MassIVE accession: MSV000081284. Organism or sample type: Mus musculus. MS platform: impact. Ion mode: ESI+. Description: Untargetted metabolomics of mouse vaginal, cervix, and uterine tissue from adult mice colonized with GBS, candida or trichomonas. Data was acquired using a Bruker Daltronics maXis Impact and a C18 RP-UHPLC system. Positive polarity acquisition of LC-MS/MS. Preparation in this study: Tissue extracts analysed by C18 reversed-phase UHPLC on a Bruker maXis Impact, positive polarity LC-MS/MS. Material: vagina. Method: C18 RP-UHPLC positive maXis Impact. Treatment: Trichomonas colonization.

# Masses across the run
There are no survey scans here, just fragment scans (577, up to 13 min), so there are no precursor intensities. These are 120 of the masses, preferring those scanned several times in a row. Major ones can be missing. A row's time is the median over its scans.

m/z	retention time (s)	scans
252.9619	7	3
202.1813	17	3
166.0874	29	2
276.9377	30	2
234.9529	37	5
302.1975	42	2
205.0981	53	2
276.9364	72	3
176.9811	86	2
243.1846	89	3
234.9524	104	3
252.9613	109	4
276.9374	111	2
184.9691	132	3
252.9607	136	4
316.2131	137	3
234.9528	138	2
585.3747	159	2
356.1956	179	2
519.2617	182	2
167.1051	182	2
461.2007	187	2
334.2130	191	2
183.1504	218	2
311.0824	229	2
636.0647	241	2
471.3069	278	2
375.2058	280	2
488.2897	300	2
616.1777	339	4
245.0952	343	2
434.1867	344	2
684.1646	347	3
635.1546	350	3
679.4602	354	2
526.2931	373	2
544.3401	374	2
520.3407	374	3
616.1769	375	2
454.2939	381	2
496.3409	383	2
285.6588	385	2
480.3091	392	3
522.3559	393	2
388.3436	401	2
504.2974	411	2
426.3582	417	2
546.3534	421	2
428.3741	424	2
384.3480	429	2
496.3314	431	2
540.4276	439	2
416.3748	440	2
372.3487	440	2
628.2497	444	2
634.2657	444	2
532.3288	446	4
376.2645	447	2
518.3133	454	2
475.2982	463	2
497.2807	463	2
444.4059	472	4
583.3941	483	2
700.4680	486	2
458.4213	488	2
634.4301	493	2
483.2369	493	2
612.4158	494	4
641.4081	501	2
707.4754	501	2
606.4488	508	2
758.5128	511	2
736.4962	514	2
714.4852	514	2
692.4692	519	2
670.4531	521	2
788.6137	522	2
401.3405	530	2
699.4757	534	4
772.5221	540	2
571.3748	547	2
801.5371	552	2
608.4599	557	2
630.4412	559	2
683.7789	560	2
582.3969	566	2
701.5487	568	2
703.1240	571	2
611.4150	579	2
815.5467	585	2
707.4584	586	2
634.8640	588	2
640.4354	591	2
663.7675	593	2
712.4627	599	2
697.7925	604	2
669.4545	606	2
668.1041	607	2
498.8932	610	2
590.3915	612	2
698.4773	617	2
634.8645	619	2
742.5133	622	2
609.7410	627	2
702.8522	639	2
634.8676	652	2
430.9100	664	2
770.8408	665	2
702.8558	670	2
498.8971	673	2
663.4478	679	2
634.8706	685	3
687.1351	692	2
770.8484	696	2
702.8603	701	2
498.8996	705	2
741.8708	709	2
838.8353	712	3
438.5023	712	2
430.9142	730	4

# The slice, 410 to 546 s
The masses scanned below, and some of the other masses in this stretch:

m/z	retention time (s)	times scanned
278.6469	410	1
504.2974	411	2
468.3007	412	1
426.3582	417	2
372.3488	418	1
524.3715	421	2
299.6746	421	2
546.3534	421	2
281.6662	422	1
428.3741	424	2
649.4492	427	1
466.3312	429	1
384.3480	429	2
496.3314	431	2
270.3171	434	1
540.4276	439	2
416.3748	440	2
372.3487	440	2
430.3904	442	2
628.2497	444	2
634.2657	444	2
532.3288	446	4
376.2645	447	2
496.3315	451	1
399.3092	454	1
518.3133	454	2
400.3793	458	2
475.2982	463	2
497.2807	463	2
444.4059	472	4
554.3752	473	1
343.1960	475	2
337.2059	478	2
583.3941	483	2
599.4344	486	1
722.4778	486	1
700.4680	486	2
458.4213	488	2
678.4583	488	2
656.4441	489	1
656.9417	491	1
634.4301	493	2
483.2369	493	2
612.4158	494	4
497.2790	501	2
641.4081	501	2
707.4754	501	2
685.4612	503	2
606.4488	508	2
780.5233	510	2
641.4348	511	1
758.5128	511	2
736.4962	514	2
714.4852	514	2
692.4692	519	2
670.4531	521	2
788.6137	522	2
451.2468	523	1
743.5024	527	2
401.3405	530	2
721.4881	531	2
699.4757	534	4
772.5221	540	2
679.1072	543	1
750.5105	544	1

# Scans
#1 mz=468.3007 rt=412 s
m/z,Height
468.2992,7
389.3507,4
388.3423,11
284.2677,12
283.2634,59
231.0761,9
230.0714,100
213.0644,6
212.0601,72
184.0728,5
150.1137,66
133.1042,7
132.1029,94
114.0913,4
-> Ion C22H46NO7S+, likely [M+H]+ of C22H45NO7S; structure open. (p = 0.94).
Peaks:
114.0913 C6H12NO+
132.1029 C6H14NO2+
150.1137 C6H16NO3+
212.0601 C6H14NO5S+
230.0714 C6H16NO6S+
283.2634 C18H35O2+
388.3423 C22H46NO4+
468.2992 precursor
Possible structures for C22H45NO7S [M+H]+ (probability):
CCCCCCCCCCCCCCCC(=O)OCCN(CCO)CCOS(=O)(=O)O (in silico) 0.22
something else 0.78

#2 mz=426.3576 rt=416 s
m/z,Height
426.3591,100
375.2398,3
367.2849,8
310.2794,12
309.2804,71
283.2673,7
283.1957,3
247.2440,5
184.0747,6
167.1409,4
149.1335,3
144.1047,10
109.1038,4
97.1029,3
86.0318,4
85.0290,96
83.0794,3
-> Likely the lipid CAR 18:1 (C25H48NO4, [M]+). (p = 0.74).
Peaks:
85.0290 C4H5O2+
247.2440 C18H31+
309.2804 C20H37O2+
367.2849 C22H39O4+
426.3591 precursor

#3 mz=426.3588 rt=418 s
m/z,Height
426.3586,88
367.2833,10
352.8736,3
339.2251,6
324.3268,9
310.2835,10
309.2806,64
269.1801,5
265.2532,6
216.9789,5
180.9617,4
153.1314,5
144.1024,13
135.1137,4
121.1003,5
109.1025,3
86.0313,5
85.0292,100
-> acylcarnitine; CAR 18:1; C25H47NO4; [M+H]+. Double-bond position and branching are not determined.
Peaks:
85.0292 C4H5O2+
144.1024 C7H14NO2+
265.2532 C18H33O+
309.2806 C20H37O2+
324.3268 C21H42NO+
367.2833 C22H39O4+
426.3586 precursor

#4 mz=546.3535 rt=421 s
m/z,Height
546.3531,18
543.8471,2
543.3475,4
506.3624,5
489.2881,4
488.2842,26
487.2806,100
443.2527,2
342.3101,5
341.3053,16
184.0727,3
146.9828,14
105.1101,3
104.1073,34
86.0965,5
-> LPC 18:0, C26H54NO7P, [M+Na]+ (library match).
Peaks:
86.0965 C5H12N+
104.1073 C5H14NO+
146.9828 C2H5NaO4P+
341.3053 C21H41O3+
487.2806 C23H45NaO7P+
546.3531 precursor

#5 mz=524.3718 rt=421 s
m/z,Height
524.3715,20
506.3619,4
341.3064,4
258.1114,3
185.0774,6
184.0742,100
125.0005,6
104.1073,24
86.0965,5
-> Elutes with scan 4, and together they fit one molecule, C26H54NO7P, as [M+Na]+ there and [M+H]+ here. Lipid: LPC 18:0 (C26H54NO7P, [M+H]+).
Peaks:
86.0965 C5H12N+
104.1073 C5H14NO+
125.0005 C2H6O4P+
184.0742 C5H15NO4P+
341.3064 C21H41O3+
506.3619 C26H53NO6P+
524.3715 precursor

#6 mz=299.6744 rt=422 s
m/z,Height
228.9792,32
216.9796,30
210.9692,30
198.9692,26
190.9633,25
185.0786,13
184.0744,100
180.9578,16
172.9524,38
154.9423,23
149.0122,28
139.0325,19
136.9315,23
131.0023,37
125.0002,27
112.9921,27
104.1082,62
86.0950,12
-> No annotation.

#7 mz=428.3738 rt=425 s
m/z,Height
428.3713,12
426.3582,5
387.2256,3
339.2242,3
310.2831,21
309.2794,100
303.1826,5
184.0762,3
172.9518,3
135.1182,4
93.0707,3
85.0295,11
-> Tentatively CCCCCCCCC=CCCCCCCCC(=O)OCC[N+](C)(CCO)CCO or a related isomer (C25H50NO4, [M]+). (p = 0.57).
Peaks:
85.0295 C4H5O2+
135.1182 C10H15+
309.2794 C20H37O2+
428.3713 precursor

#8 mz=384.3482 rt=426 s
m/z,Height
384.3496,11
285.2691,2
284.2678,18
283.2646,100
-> Tentative composition C23H46NO3+. (p = 0.85).
Peaks:
283.2646 C18H35O2+
384.3496 precursor

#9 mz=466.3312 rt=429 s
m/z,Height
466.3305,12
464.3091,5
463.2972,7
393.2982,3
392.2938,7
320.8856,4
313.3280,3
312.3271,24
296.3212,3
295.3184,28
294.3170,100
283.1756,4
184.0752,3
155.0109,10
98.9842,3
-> Ion C23H49NO6P+, likely [M+H]+ of C23H48NO6P; structure open. (p = 0.98). Likely class: Glycerophospholipids.
Peaks:
155.0109 C3H8O5P+
294.3170 C20H40N+
312.3271 C20H42NO+
392.2938 C20H43NO4P+
466.3305 precursor
Possible structures for C23H48NO6P [M+H]+ (probability):
CCCCCCCCC=CCCCCCCCCNCCOP(=O)(O)OCC(O)CO (in silico) 0.09
something else 0.91

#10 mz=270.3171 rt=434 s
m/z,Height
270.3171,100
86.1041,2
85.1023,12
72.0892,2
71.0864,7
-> Ion formula C18H40N+; adduct and structure open. (p = 1.00).
Peaks:
71.0864 C5H11+
85.1023 C6H13+
270.3171 precursor

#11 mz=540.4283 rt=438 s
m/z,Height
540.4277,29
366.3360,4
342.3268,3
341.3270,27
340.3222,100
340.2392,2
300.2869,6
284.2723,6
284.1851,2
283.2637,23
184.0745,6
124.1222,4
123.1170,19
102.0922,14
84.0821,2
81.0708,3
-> Ion C31H58NO6+, likely [M+H]+ of C31H57NO6; structure open. (p = 0.81).
Peaks:
102.0922 C5H12NO+
123.1170 C9H15+
283.2637 C18H35O2+
340.3222 C21H42NO2+
540.4277 precursor
Possible structures for C31H57NO6 [M+H]+ (probability):
CCCCCCCCCCCCCCCC(=O)OCCN1C(C)(C)CC(OC(=O)CCC(=O)O)CC1(C)C (in silico) 0.23
something else 0.77

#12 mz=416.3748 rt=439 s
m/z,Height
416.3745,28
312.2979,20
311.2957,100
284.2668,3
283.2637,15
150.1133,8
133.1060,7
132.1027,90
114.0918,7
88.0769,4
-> Tentatively CCCCCCCCCCCCCCCCCC(=O)OCCN(CCO)CCO or a related isomer (C24H49NO4, [M+H]+). (p = 0.63). Likely class: Fatty Acyls.
Peaks:
88.0769 C4H10NO+
114.0918 C6H12NO+
132.1027 C6H14NO2+
150.1133 C6H16NO3+
283.2637 C18H35O2+
311.2957 C20H39O2+
416.3745 precursor

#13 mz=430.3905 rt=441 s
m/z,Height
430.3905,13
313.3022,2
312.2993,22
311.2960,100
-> Tentatively bis(2-hydroxyethyl)-methyl-(2-octadecanoyloxyethyl)azanium, CCCCCCCCCCCCCCCCCC(=O)OCC[N+](C)(CCO)CCO or a related isomer (C25H52NO4, [M]+). (p = 0.62).
Peaks:
311.2960 C20H39O2+
430.3905 precursor

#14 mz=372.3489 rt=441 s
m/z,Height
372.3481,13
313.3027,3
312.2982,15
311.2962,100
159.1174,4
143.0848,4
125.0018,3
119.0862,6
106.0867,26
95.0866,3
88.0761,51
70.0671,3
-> Tentatively N,N-bis(2-hydroxyethyl)octadecanamide, CCCCCCCCCCCCCCCCCC(=O)N(CCO)CCO or a related isomer (C22H45NO3, [M+H]+). (p = 0.51).
Peaks:
88.0761 C4H10NO+
106.0867 C4H12NO2+
119.0862 C9H11+
311.2962 C20H39O2+
372.3481 precursor
Possible structures for C22H45NO3 [M+H]+ (probability):
N,N-bis(2-hydroxyethyl)octadecanamide, CCCCCCCCCCCCCCCCCC(=O)N(CCO)CCO 0.35
2-(2-hydroxyethylamino)ethyl octadecanoate, CCCCCCCCCCCCCCCCCC(=O)OCCNCCO 0.04
something else 0.61

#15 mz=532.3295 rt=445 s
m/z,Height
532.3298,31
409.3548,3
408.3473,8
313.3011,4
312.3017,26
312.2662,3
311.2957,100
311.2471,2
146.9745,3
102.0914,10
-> Ranked ion formulas (unconfirmed): C27H50NO7S+, score 0.27.

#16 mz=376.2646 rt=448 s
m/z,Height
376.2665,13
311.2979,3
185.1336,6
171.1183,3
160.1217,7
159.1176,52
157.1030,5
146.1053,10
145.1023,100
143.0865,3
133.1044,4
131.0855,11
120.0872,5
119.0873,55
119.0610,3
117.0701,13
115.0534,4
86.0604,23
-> Tentative composition C26H34NO+. (p = 0.58).
Peaks:
86.0604 C4H8NO+
117.0701 C9H9+
119.0873 C9H11+
131.0855 C10H11+
145.1023 C11H13+
157.1030 C12H13+
159.1176 C12H15+
185.1336 C14H17+
376.2665 precursor

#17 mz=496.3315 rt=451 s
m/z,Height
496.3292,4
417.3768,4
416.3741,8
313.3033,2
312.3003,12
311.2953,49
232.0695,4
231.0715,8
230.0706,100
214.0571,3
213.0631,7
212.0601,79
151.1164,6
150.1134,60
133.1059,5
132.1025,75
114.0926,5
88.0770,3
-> Ion C24H50NO7S+, likely [M+H]+ of C24H49NO7S; structure open. (p = 0.93).
Peaks:
114.0926 C6H12NO+
132.1025 C6H14NO2+
150.1134 C6H16NO3+
212.0601 C6H14NO5S+
230.0706 C6H16NO6S+
311.2953 C20H39O2+
416.3741 C24H50NO4+
496.3292 precursor
Possible structures for C24H49NO7S [M+H]+ (probability):
CCCCCCCCCCCCCCCCCC(=O)OCCN(CCO)CCOS(=O)(=O)O (in silico) 0.21
something else 0.79

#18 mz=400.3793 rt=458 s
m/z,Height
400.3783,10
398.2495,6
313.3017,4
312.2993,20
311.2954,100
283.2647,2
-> Tentative composition C24H50NO3+. (p = 0.86).
Peaks:
311.2954 C20H39O2+
400.3783 precursor
Possible structures for C24H50NO3 [M]+ (probability):
2-hydroxyethyl-dimethyl-(2-octadecanoyloxyethyl)azanium, CCCCCCCCCCCCCCCCCC(=O)OCC[N+](C)(C)CCO 0.45
something else 0.55

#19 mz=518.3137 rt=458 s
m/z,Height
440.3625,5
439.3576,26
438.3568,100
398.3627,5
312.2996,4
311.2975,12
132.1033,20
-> Elutes with scan 17, and together they fit one molecule, C24H49NO7S, as [M+H]+ there and [M+Na]+ here. That would make the ion C24H49NNaO7S+.
Peaks:
132.1033 C6H14NO2+
311.2975 C20H39O2+
438.3568 C24H49NNaO4+
Possible structures for C24H49NO7S [M+Na]+ (probability):
CCCCCCCCCCCCCCCCCC(=O)OCCN(CCO)CCOS(=O)(=O)O (in silico) 0.21
something else 0.79

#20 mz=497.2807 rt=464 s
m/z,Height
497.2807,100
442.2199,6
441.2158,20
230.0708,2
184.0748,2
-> Ion C28H43NaO4P+, likely [M+Na]+ of C28H43O4P; structure open. This ion alone may not settle the call. (p = 0.84).
Peaks:
441.2158 C24H35NaO4P+
497.2807 precursor

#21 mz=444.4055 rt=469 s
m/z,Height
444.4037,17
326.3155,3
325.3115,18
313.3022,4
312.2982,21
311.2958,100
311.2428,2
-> Tentative composition C26H54NO4+. (p = 0.68).
Peaks:
311.2958 C20H39O2+
325.3115 C21H41O2+
444.4037 precursor
Possible structures for C26H54NO4 [M]+ (probability):
CCCCCCCCCCCCCCCCCC(=O)OCC[N+](C)(C)CCOCCO (in silico) 0.11
something else 0.89

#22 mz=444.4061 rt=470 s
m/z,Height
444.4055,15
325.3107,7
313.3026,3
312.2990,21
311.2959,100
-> Tentative composition C26H54NO4+. (p = 0.68).
Peaks:
311.2959 C20H39O2+
325.3107 C21H41O2+
444.4055 precursor
Possible structures for C26H54NO4 [M]+ (probability):
CCCCCCCCCCCCCCCCCC(=O)OCC[N+](C)(C)CCOCCO (in silico) 0.11
something else 0.89

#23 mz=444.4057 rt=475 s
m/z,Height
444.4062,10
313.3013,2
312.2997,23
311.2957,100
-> Tentative composition C26H54NO4+. (p = 0.68).
Peaks:
311.2957 C20H39O2+
444.4062 precursor
Possible structures for C26H54NO4 [M]+ (probability):
CCCCCCCCCCCCCCCCCC(=O)OCC[N+](C)(C)CCOCCO (in silico) 0.11
something else 0.89

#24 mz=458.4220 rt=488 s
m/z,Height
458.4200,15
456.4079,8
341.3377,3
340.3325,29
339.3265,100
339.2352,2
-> Ranked ion formulas (unconfirmed): C27H56NO4+, score 0.37.

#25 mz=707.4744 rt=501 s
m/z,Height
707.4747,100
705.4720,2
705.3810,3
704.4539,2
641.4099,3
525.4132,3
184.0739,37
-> Ranked ion formulas (unconfirmed): C40H67O10+, score 0.14.

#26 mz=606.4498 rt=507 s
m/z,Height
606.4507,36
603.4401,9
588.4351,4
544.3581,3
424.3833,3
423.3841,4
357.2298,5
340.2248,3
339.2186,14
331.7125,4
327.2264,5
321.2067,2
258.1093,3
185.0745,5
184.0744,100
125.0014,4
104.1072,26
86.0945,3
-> Lipid: LPC 24:1 (C32H64NO7P, [M+H]+).
Peaks:
104.1072 C5H14NO+
184.0744 C5H15NO4P+
606.4507 precursor

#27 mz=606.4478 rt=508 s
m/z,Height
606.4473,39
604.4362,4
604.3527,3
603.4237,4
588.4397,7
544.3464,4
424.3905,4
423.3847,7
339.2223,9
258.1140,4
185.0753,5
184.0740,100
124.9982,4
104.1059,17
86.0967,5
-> Tentatively the lipid LPC 24:1 (C32H64NO7P, [M+H]+). (p = 0.58).
Peaks:
86.0967 C5H12N+
184.0740 C5H15NO4P+
423.3847 C27H51O3+
588.4397 C32H63NO6P+
606.4473 precursor

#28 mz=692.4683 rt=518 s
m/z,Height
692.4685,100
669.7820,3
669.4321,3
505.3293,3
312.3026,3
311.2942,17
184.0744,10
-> Precursor ion composition C39H67NO7P+; no structure assigned.
Peaks:
184.0744 C5H15NO4P+
311.2942 C20H39O2+
505.3293 C26H50O7P+
692.4685 precursor

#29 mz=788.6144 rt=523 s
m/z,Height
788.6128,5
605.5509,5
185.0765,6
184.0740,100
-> [M+H]+ of PC 36:1, C44H86NO8P (rule-based lipid annotation).
Peaks:
184.0740 C5H15NO4P+
605.5509 C39H73O4+
788.6128 precursor

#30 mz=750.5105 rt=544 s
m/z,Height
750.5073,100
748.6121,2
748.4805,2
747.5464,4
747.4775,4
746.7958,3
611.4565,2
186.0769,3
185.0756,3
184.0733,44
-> Level 3: PC 34:6 | C42H72NO8P | [M+H]+.
Peaks:
184.0733 C5H15NO4P+
750.5073 precursor

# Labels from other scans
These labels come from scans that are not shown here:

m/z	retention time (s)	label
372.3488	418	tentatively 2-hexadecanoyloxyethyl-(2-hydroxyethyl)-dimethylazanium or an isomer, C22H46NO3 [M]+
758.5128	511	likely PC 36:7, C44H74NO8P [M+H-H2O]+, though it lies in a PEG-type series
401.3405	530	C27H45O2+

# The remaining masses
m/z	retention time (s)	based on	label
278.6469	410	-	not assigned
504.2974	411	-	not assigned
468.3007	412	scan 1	probably C22H45NO7S [M+H]+
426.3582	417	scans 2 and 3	likely CAR 18:1, C25H48NO4 [M]+
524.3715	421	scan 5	LPC 18:0, C26H54NO7P [M+H]+
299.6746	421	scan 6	not assigned
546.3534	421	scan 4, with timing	probably [M+Na]+ of the molecule that gives 524.3715 (LPC 18:0)
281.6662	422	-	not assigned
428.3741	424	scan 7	tentatively CCCCCCCCC=CCCCCCCCC(=O)OCC[N+](C)(CCO)CCO or an isomer, C25H50NO4 [M]+, usually a lab contaminant
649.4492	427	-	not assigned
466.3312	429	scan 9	probably C23H48NO6P [M+H]+
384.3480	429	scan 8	tentatively C23H46NO3+
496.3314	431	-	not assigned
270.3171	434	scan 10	C18H40N+
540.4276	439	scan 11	probably C31H57NO6 [M+H]+
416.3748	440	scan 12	tentatively CCCCCCCCCCCCCCCCCC(=O)OCCN(CCO)CCO or an isomer, C24H49NO4 [M+H]+, usually a lab contaminant
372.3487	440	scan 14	tentatively N,N-bis(2-hydroxyethyl)octadecanamide or an isomer, C22H45NO3 [M+H]+, usually a lab contaminant
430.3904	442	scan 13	tentatively bis(2-hydroxyethyl)-methyl-(2-octadecanoyloxyethyl)azanium or an isomer, C25H52NO4 [M]+, usually a lab contaminant
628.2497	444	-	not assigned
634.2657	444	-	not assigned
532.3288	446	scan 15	not assigned
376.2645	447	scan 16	tentatively C26H34NO+
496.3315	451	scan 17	probably C24H49NO7S [M+H]+
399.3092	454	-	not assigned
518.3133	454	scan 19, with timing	probably [M+Na]+ of the molecule that gives 496.3315 (C24H49NO7S)
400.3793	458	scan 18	tentatively C24H50NO3+
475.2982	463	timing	probably [M+H]+ of the molecule that gives 497.2807 (C28H43O4P)
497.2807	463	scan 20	probably C28H43O4P [M+Na]+
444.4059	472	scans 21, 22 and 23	tentatively C26H54NO4+
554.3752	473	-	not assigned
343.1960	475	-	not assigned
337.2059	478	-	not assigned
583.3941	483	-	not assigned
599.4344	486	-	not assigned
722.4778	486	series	likely a PEG-type polymer or detergent, in a series 44.026 Da apart in neutral mass
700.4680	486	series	likely a PEG-type polymer or detergent, in a series 44.026 Da apart in neutral mass
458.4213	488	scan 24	not assigned
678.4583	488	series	likely a PEG-type polymer or detergent, in a series 44.026 Da apart in neutral mass
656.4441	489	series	likely a PEG-type polymer or detergent, in a series 44.026 Da apart in neutral mass
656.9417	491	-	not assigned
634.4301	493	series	likely a PEG-type polymer or detergent, in a series 44.026 Da apart in neutral mass
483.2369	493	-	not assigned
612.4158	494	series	likely a PEG-type polymer or detergent, in a series 44.026 Da apart in neutral mass
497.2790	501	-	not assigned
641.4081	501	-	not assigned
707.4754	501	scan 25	not assigned
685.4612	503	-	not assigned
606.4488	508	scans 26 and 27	LPC 24:1, C32H64NO7P [M+H]+
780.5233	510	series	likely a PEG-type polymer or detergent, in a series 44.026 Da apart in neutral mass
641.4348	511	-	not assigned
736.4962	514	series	likely a PEG-type polymer or detergent, in a series 44.026 Da apart in neutral mass
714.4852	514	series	likely a PEG-type polymer or detergent, in a series 44.026 Da apart in neutral mass
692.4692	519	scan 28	C39H67NO7P+, in a PEG-type series, so probably a contaminant
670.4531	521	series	likely a PEG-type polymer or detergent, in a series 44.026 Da apart in neutral mass
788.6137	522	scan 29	PC 36:1, C44H86NO8P [M+H]+
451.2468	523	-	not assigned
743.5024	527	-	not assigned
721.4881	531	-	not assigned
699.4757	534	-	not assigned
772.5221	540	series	likely a PEG-type polymer or detergent, in a series 44.026 Da apart in neutral mass
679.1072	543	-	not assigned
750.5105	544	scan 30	PC 34:6, C42H72NO8P [M+H]+, though it lies in a PEG-type series

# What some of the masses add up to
- At 421 s, 2 masses probably come from one molecule, LPC 18:0 (C26H54NO7P): 524.3715 [M+H]+ and 546.3534 [M+Na]+.
- At 451 s, 2 masses probably come from one molecule, C24H49NO7S: 496.3315 [M+H]+ and 518.3133 [M+Na]+.
- At 463 s, 2 masses probably come from one molecule, C28H43O4P: 497.2807 [M+Na]+ and 475.2982 [M+H]+.